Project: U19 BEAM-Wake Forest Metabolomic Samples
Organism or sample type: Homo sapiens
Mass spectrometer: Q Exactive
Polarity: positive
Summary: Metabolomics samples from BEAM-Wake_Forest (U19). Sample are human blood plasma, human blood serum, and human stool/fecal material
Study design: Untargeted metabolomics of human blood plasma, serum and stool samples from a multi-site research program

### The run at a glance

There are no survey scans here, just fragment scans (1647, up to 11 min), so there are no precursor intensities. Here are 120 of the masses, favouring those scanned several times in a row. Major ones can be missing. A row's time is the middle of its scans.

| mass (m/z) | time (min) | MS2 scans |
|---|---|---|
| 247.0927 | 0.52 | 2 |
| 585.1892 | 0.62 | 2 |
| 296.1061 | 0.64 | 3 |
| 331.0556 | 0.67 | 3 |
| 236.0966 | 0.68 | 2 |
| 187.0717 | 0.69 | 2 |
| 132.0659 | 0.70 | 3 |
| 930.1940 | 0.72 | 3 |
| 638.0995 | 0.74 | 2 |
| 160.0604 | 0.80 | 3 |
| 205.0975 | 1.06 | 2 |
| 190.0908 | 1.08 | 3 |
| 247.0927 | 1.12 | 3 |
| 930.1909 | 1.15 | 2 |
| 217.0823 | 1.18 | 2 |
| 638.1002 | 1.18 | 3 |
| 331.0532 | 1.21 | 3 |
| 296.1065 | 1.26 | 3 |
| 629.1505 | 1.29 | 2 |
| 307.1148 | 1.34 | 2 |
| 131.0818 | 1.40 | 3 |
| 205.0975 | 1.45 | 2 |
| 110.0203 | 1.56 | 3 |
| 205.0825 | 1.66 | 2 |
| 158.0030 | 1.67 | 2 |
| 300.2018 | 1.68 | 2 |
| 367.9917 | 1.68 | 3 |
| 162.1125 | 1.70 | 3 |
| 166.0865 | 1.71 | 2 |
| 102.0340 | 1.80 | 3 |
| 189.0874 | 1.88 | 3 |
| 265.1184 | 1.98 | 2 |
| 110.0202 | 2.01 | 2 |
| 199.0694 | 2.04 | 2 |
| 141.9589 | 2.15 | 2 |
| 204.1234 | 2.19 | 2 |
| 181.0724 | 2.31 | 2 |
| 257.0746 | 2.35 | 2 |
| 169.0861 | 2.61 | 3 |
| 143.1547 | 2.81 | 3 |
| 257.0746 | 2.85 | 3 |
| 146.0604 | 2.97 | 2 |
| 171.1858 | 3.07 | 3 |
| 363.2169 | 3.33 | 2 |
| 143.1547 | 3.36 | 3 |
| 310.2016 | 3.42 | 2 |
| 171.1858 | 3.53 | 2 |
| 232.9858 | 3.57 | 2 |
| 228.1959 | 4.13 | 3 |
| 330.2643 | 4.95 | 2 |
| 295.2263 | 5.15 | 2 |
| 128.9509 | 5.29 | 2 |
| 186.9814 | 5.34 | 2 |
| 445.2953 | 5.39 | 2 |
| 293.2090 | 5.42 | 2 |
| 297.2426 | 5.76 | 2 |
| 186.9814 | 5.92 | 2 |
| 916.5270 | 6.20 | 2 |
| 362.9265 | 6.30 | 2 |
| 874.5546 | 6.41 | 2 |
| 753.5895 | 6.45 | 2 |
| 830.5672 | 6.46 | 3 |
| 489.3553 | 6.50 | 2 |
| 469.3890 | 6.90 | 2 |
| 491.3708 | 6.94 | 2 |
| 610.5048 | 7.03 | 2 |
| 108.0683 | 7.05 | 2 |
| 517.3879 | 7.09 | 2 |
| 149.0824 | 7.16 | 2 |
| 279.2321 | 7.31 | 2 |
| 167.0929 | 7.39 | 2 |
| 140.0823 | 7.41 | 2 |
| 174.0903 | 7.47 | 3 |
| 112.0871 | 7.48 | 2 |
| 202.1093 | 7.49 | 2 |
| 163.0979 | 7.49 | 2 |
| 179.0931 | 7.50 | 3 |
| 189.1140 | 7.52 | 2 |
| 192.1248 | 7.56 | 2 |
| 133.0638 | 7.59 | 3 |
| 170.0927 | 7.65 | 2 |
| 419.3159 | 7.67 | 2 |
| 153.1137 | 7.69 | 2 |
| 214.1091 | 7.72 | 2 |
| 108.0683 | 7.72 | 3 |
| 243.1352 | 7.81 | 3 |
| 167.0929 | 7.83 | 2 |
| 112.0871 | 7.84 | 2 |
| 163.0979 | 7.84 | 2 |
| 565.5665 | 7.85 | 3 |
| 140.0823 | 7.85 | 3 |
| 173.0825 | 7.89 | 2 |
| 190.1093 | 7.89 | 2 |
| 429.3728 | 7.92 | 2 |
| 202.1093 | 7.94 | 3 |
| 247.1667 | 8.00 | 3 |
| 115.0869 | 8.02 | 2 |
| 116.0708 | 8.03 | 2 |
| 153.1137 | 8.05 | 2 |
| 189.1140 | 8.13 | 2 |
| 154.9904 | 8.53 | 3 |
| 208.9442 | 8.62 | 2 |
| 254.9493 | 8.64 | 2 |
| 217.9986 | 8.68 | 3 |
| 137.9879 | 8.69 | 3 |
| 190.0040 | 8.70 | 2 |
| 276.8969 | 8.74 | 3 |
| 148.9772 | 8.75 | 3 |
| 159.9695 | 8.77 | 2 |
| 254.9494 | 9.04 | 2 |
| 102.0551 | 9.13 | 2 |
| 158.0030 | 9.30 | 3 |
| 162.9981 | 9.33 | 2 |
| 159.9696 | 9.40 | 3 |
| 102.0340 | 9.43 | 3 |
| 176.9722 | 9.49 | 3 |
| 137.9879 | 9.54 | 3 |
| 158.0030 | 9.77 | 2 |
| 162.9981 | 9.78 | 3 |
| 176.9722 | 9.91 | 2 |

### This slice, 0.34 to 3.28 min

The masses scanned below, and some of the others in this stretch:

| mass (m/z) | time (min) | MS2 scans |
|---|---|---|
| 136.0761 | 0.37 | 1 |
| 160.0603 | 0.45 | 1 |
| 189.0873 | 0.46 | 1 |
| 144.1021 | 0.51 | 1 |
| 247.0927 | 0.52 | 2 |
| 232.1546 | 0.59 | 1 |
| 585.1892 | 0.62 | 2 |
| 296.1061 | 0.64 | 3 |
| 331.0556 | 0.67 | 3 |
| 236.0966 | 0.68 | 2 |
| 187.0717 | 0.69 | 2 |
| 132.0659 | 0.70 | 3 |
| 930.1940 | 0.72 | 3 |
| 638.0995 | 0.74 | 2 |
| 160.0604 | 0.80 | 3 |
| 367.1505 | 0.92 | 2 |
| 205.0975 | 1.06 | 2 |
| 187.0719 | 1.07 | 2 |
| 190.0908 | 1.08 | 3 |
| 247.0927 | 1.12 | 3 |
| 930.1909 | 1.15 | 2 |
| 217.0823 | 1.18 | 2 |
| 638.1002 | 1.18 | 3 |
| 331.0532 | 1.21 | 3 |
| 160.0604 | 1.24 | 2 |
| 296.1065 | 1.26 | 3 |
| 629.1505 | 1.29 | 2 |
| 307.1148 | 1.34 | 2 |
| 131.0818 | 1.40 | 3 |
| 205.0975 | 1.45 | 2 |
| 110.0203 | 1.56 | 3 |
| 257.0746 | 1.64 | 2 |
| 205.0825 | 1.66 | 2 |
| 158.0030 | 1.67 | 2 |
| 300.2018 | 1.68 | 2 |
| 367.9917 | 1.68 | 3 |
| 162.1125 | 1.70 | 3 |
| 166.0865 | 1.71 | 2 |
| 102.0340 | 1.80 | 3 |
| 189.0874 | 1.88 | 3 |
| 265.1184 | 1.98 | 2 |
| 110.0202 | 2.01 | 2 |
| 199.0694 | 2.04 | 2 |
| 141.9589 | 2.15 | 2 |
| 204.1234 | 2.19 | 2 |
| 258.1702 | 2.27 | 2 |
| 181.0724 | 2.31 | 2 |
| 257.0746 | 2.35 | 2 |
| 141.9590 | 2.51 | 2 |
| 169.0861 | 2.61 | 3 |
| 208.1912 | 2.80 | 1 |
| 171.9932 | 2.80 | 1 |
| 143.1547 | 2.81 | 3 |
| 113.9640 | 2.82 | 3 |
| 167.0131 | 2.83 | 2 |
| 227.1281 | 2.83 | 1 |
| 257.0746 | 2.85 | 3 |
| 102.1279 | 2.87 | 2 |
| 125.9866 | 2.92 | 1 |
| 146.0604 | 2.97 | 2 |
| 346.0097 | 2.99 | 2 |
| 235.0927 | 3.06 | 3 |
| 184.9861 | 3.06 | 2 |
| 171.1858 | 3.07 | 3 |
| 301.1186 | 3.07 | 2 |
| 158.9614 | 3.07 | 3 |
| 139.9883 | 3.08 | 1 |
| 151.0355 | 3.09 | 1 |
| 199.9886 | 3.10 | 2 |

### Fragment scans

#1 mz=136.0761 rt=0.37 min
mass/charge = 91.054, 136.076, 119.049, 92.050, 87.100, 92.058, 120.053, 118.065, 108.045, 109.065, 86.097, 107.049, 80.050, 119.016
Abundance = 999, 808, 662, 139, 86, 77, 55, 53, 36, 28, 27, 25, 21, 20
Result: Ion formula C8H10NO+; adduct and structure open. May be an in-source fragment. Confidence 1.00.
Peak formulas, by exact mass:
136.076 precursor
119.049 C8H7O+ (loss of NH3)
118.065 C8H8N+ (loss of H2O)
92.050 C6H6N+ (loss of C2H4O)
91.054 C7H7+ (loss of CH3NO)

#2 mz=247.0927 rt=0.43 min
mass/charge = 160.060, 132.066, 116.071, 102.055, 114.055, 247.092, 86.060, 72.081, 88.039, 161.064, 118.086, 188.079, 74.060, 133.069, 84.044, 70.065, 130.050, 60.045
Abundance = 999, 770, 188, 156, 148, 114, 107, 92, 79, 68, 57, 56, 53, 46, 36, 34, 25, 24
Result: Ion formula C9H15N2O6+; adduct and structure open. Confidence 1.00. Class: Carboxylic acids and derivatives.
Peak formulas, by exact mass:
247.092 precursor
160.060 C6H10NO4+ (loss of C3H5NO2)
132.066 C5H10NO3+
118.086 C5H12NO2+
116.071 C5H10NO2+
114.055 C5H8NO2+
102.055 C4H8NO2+
88.039 C3H6NO2+
86.060 C4H8NO+
74.060 C3H8NO+
72.081 C4H10N+
Chance of each structure:
O=C(O)CN(CO)CCN(CC(=O)O)CC(=O)O as [M+H-H2O]+ 0.17
C=[N+](CCN(CC(=O)O)CC(=O)O)CC(=O)O as [M]+ 0.06
other 0.77

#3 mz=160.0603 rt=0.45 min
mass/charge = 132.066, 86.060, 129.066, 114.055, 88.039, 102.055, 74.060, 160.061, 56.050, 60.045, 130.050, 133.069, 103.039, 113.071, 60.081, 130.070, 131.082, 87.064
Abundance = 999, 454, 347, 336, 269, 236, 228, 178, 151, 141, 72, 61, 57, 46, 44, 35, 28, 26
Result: Ion formula C6H10NO4+; adduct and structure open. May be an in-source fragment. Confidence 0.98.
Peak formulas, by exact mass:
160.061 precursor
132.066 C5H10NO3+ (loss of CO)
130.050 C5H8NO3+ (loss of CH2O)
114.055 C5H8NO2+ (loss of CH2O2)
103.039 C4H7O3+ (loss of C2H3NO)
102.055 C4H8NO2+ (loss of C2H2O2)
88.039 C3H6NO2+ (loss of C3H4O2)
86.060 C4H8NO+ (loss of C2H2O3)
74.060 C3H8NO+ (loss of C3H2O3)
60.081 C3H10N+ (loss of C3O4)
60.045 C2H6NO+
56.050 C3H6N+

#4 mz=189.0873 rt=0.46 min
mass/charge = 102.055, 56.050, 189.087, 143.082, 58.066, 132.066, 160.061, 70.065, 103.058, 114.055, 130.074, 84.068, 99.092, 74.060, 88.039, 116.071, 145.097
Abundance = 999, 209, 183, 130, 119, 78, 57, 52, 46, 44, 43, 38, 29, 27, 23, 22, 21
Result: Ion formula C7H13N2O4+; adduct and structure open. Confidence 1.00. Class: Carboxylic acids and derivatives. May be an in-source fragment.
Peak formulas, by exact mass:
189.087 precursor
160.061 C6H10NO4+ (loss of CH3N)
143.082 C6H11N2O2+ (loss of CH2O2)
132.066 C5H10NO3+ (loss of C2H3NO)
114.055 C5H8NO2+ (loss of C2H5NO2)
102.055 C4H8NO2+ (loss of C3H5NO2)
70.065 C4H8N+
58.066 C3H8N+
56.050 C3H6N+

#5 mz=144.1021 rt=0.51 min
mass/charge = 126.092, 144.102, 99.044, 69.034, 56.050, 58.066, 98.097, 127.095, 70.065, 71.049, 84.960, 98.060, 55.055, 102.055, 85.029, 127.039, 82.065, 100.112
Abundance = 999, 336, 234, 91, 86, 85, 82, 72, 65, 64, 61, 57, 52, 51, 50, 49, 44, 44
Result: Ion formula C7H14NO2+; adduct and structure open. Confidence 1.00.
Peak formulas, by exact mass:
144.102 precursor
126.092 C7H12NO+ (loss of H2O)
102.055 C4H8NO2+ (loss of C3H6)
100.112 C6H14N+ (loss of CO2)
99.044 C5H7O2+ (loss of C2H7N)
98.097 C6H12N+ (loss of CH2O2)
98.060 C5H8NO+ (loss of C2H6O)
85.029 C4H5O2+ (loss of C3H9N)
82.065 C5H8N+ (loss of C2H6O2)
71.049 C4H7O+ (loss of C3H7NO)
70.065 C4H8N+ (loss of C3H6O2)
69.034 C4H5O+ (loss of C3H9NO)
58.066 C3H8N+ (loss of C4H6O2)
56.050 C3H6N+ (loss of C4H8O2)
55.055 C4H7+ (loss of C3H7NO2)

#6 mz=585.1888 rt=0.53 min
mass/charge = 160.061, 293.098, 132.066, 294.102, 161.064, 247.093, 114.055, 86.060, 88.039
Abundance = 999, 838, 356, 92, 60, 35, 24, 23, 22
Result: Ion formula C20H33N4O16+; adduct and structure open. Confidence 0.99. Class: Carboxylic acids and derivatives.
Peak formulas, by exact mass:
293.098 C10H17N2O8+
160.061 C6H10NO4+
132.066 C5H10NO3+

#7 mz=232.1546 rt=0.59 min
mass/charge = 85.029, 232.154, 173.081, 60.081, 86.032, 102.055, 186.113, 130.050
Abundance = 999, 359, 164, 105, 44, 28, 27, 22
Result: Lipid CAR 4:0 (C11H21NO4, [M+H]+), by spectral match. Belongs to acylcarnitine.
Peak formulas, by exact mass:
232.154 precursor
173.081 C8H13O4+ (loss of C3H9N)
85.029 C4H5O2+
60.081 C3H10N+

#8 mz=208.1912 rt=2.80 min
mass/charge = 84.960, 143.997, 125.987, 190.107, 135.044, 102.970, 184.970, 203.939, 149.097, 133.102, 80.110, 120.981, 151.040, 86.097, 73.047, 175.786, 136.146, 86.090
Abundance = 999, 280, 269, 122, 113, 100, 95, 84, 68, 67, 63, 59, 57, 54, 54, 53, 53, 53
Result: Reads as inorganic or metal-containing ion. A better scan would help confirm this. Confidence 0.78.

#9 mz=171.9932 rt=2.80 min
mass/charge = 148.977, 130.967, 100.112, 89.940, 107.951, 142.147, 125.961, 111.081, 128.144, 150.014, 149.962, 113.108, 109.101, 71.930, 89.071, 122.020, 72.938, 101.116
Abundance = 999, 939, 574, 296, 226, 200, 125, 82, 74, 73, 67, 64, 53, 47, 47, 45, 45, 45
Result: Likely iron adduct ion: FeC4H8N2O2+. Confidence 0.97.

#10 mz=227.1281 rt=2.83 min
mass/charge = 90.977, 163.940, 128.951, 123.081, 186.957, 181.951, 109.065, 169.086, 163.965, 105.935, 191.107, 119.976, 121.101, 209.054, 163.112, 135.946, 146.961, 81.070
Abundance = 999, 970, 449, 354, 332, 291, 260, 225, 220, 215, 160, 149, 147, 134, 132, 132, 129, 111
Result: Ion formula C12H19O4+; adduct and structure open. A better scan would help confirm this. Much of the strong signal is not assigned to this ion.

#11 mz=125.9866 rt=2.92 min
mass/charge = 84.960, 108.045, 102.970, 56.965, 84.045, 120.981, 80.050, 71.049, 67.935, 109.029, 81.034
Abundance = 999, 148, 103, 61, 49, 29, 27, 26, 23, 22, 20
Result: Likely calcium adduct ion: CaC3H4NO2+. Confidence 0.65.

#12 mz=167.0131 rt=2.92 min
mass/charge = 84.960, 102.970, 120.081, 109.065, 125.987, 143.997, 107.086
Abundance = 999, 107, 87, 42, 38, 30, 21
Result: Likely calcium adduct ion: CaC5H7N2O2+. Confidence 0.86.

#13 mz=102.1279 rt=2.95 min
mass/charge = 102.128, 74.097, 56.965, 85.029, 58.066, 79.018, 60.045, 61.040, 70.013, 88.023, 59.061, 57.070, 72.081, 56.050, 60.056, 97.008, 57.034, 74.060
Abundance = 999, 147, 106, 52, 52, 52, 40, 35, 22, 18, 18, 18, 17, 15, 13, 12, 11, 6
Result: Tentatively Triethylamine, CCN(CC)CC (C6H15N, [M+H]+).

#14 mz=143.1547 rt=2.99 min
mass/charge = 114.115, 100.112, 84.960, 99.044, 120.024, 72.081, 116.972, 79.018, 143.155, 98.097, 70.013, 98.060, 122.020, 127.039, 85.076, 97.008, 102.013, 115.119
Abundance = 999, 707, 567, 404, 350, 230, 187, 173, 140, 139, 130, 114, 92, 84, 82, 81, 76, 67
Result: Ion C8H19N2+, likely [M+H]+ of C8H18N2; structure open. Confidence 0.85.
Peak formulas, by exact mass:
143.155 precursor
100.112 C6H14N+ (loss of C2H5N)
98.097 C6H12N+ (loss of C2H7N)
85.076 C4H9N2+ (loss of C4H10)
72.081 C4H10N+ (loss of C4H9N)

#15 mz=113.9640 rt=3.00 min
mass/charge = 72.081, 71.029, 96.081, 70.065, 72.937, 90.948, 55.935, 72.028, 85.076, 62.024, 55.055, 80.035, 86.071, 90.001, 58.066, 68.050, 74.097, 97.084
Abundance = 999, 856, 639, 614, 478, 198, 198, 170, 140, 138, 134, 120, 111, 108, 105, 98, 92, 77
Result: Likely iron adduct ion: FeC2H4NO+. A better scan would help confirm this. Confidence 0.95.

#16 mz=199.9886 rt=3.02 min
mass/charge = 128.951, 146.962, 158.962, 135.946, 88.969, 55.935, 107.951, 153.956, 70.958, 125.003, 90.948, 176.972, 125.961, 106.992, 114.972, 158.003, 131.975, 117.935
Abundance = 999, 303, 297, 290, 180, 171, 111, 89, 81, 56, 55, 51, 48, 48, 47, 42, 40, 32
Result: Reads as inorganic or metal-containing ion. Confidence 0.80.

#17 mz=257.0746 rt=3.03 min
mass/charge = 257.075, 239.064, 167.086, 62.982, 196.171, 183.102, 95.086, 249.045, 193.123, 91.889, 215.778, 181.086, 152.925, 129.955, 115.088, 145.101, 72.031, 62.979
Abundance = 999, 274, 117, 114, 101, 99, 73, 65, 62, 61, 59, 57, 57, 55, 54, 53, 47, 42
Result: Tentative composition C14H13N2OS+. A better scan would help confirm this.

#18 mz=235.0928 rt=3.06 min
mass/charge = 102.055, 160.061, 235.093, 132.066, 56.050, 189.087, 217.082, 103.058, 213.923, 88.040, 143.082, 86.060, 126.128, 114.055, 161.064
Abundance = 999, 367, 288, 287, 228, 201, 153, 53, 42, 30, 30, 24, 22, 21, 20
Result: [M+H]+ of C8H14N2O6, probably Ethylenediaminetriacetic acid, O=C(O)CNCCN(CC(=O)O)CC(=O)O. Confidence 0.71. Class: Carboxylic acids and derivatives.
Peak formulas, by exact mass:
235.093 precursor
217.082 C8H13N2O5+ (loss of H2O)
189.087 C7H13N2O4+ (loss of CH2O2)
160.061 C6H10NO4+ from *CCN(CC(=O)O)CC(=O)O
132.066 C5H10NO3+
102.055 C4H8NO2+ from *CCNCC(=O)O
56.050 C3H6N+
Chance of each structure for C8H14N2O6 [M+H]+:
Ethylenediaminetriacetic acid, O=C(O)CNCCN(CC(=O)O)CC(=O)O 0.71
other 0.29

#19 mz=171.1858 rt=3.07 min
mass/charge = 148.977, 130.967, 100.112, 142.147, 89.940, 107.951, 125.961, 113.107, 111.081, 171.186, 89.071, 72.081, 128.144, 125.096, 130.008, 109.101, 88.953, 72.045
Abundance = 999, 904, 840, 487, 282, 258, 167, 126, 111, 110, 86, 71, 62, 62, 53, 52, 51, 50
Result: Ion formula C10H23N2+; adduct and structure open. A better scan would help confirm this. Much of the strong signal is not assigned to this ion.

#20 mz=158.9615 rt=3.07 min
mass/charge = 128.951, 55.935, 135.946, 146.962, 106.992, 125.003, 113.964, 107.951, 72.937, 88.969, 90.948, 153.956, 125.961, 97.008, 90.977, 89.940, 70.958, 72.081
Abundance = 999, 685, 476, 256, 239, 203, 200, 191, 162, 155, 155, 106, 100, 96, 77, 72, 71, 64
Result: Reads as salt cluster ion. Confidence 0.80.

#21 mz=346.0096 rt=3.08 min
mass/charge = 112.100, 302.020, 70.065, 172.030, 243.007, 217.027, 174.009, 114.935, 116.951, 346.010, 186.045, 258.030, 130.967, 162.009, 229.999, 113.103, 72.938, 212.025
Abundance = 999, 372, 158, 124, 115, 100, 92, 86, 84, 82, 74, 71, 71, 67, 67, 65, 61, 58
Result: Likely iron adduct ion: FeC10H14N2O8+. A better scan would help confirm this. Confidence 0.70.

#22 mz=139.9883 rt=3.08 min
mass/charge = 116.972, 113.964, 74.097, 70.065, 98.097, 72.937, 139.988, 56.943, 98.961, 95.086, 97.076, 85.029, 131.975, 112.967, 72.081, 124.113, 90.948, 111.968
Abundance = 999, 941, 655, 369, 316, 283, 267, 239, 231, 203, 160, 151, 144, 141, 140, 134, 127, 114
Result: Reads as inorganic or metal-containing ion. A better scan would help confirm this. Confidence 0.78.

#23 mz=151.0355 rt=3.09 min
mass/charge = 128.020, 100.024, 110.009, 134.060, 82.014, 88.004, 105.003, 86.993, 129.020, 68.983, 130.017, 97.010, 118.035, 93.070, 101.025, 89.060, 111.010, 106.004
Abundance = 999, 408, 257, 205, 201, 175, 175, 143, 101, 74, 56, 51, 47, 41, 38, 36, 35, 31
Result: Likely magnesium adduct ion: MgC5H7N2O2+. A better scan would help confirm this. Confidence 0.77.

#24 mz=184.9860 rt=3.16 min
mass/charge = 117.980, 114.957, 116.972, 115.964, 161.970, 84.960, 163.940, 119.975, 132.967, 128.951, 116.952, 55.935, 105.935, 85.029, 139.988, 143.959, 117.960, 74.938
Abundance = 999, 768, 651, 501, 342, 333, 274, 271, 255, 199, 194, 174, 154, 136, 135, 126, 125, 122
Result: Reads as inorganic or metal-containing ion. Confidence 0.80.

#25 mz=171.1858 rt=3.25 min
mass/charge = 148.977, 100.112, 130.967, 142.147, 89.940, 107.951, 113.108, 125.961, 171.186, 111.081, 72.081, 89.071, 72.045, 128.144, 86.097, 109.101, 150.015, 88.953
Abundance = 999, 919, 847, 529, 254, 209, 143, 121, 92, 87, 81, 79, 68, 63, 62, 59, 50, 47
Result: Ion formula C10H23N2+; adduct and structure open. A better scan would help confirm this. Much of the strong signal is not assigned to this ion.

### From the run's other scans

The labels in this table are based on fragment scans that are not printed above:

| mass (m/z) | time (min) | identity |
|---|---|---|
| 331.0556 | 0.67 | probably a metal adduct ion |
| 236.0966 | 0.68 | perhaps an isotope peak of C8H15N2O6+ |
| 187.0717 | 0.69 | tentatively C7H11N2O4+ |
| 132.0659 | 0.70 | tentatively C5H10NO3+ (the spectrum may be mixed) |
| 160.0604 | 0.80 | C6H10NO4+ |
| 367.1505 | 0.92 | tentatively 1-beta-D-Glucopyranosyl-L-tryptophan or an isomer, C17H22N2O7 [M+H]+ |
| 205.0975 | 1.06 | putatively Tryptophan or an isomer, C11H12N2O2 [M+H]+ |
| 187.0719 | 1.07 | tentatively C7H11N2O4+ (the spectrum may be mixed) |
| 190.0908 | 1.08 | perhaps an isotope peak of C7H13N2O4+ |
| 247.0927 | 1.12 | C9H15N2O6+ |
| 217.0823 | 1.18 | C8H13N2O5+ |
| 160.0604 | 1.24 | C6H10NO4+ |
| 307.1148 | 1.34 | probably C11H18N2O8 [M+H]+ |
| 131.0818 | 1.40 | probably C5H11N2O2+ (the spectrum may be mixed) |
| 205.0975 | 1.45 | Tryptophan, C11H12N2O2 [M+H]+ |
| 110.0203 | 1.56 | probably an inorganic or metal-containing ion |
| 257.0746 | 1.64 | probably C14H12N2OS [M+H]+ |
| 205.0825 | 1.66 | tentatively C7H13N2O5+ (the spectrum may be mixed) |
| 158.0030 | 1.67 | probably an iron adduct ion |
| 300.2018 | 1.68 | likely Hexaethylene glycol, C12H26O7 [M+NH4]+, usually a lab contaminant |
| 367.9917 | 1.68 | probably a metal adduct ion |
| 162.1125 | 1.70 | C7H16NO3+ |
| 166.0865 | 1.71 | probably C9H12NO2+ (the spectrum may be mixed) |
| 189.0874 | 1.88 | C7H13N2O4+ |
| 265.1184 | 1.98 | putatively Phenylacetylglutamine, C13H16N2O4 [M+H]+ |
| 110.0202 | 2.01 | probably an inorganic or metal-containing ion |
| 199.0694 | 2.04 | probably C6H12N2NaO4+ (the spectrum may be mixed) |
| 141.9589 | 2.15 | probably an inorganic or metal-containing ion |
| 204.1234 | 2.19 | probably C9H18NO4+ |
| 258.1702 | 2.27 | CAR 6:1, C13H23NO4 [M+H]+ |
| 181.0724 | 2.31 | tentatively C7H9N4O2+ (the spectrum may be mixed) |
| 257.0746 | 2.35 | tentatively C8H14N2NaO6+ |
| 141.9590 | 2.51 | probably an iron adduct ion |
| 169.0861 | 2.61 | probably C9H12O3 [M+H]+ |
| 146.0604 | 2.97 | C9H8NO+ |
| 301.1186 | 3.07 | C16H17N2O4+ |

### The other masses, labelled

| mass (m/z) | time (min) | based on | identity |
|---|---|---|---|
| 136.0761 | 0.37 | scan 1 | C8H10NO+ |
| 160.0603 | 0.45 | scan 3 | C6H10NO4+ |
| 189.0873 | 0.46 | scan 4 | C7H13N2O4+ |
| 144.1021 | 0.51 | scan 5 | C7H14NO2+ |
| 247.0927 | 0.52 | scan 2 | C9H15N2O6+ |
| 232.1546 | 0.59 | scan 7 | putatively CAR 4:0, C11H21NO4 [M+H]+ |
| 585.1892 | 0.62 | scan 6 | C20H33N4O16+ |
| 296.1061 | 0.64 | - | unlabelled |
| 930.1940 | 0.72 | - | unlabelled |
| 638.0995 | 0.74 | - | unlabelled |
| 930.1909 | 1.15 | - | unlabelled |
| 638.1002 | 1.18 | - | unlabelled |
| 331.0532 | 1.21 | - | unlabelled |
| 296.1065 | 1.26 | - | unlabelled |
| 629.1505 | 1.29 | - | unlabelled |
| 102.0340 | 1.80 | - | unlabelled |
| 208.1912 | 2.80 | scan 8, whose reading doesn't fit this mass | unlabelled |
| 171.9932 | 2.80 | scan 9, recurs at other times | probably an iron adduct ion (perhaps background, or a peak's tail) |
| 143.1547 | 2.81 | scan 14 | probably C8H18N2 [M+H]+ |
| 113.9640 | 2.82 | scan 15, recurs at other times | probably an iron adduct ion (perhaps background, or a peak's tail) |
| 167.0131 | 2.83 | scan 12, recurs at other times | probably a calcium adduct ion (perhaps background, or a peak's tail) |
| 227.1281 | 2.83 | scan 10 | probably C12H19O4+ (the spectrum may be mixed) |
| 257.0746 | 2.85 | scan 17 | tentatively C14H13N2OS+ |
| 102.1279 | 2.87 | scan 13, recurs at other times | tentatively Triethylamine, C6H15N [M+H]+, usually a lab contaminant (perhaps background, or a peak's tail) |
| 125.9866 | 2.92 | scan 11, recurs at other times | probably a calcium adduct ion (perhaps background, or a peak's tail) |
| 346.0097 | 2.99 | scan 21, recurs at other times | probably an iron adduct ion (perhaps background, or a peak's tail) |
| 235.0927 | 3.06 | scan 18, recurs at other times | likely Ethylenediaminetriacetic acid, C8H14N2O6 [M+H]+ (perhaps background, or a peak's tail) |
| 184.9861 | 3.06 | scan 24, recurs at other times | probably an inorganic or metal-containing ion (perhaps background, or a peak's tail) |
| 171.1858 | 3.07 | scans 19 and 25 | probably C10H23N2+ (the spectrum may be mixed) |
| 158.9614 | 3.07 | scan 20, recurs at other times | probably a salt cluster ion (perhaps background, or a peak's tail) |
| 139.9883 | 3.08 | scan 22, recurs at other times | probably an inorganic or metal-containing ion (perhaps background, or a peak's tail) |
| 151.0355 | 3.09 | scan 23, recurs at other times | probably a magnesium adduct ion (perhaps background, or a peak's tail) |
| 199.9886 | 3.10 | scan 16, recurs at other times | probably an inorganic or metal-containing ion (perhaps background, or a peak's tail) |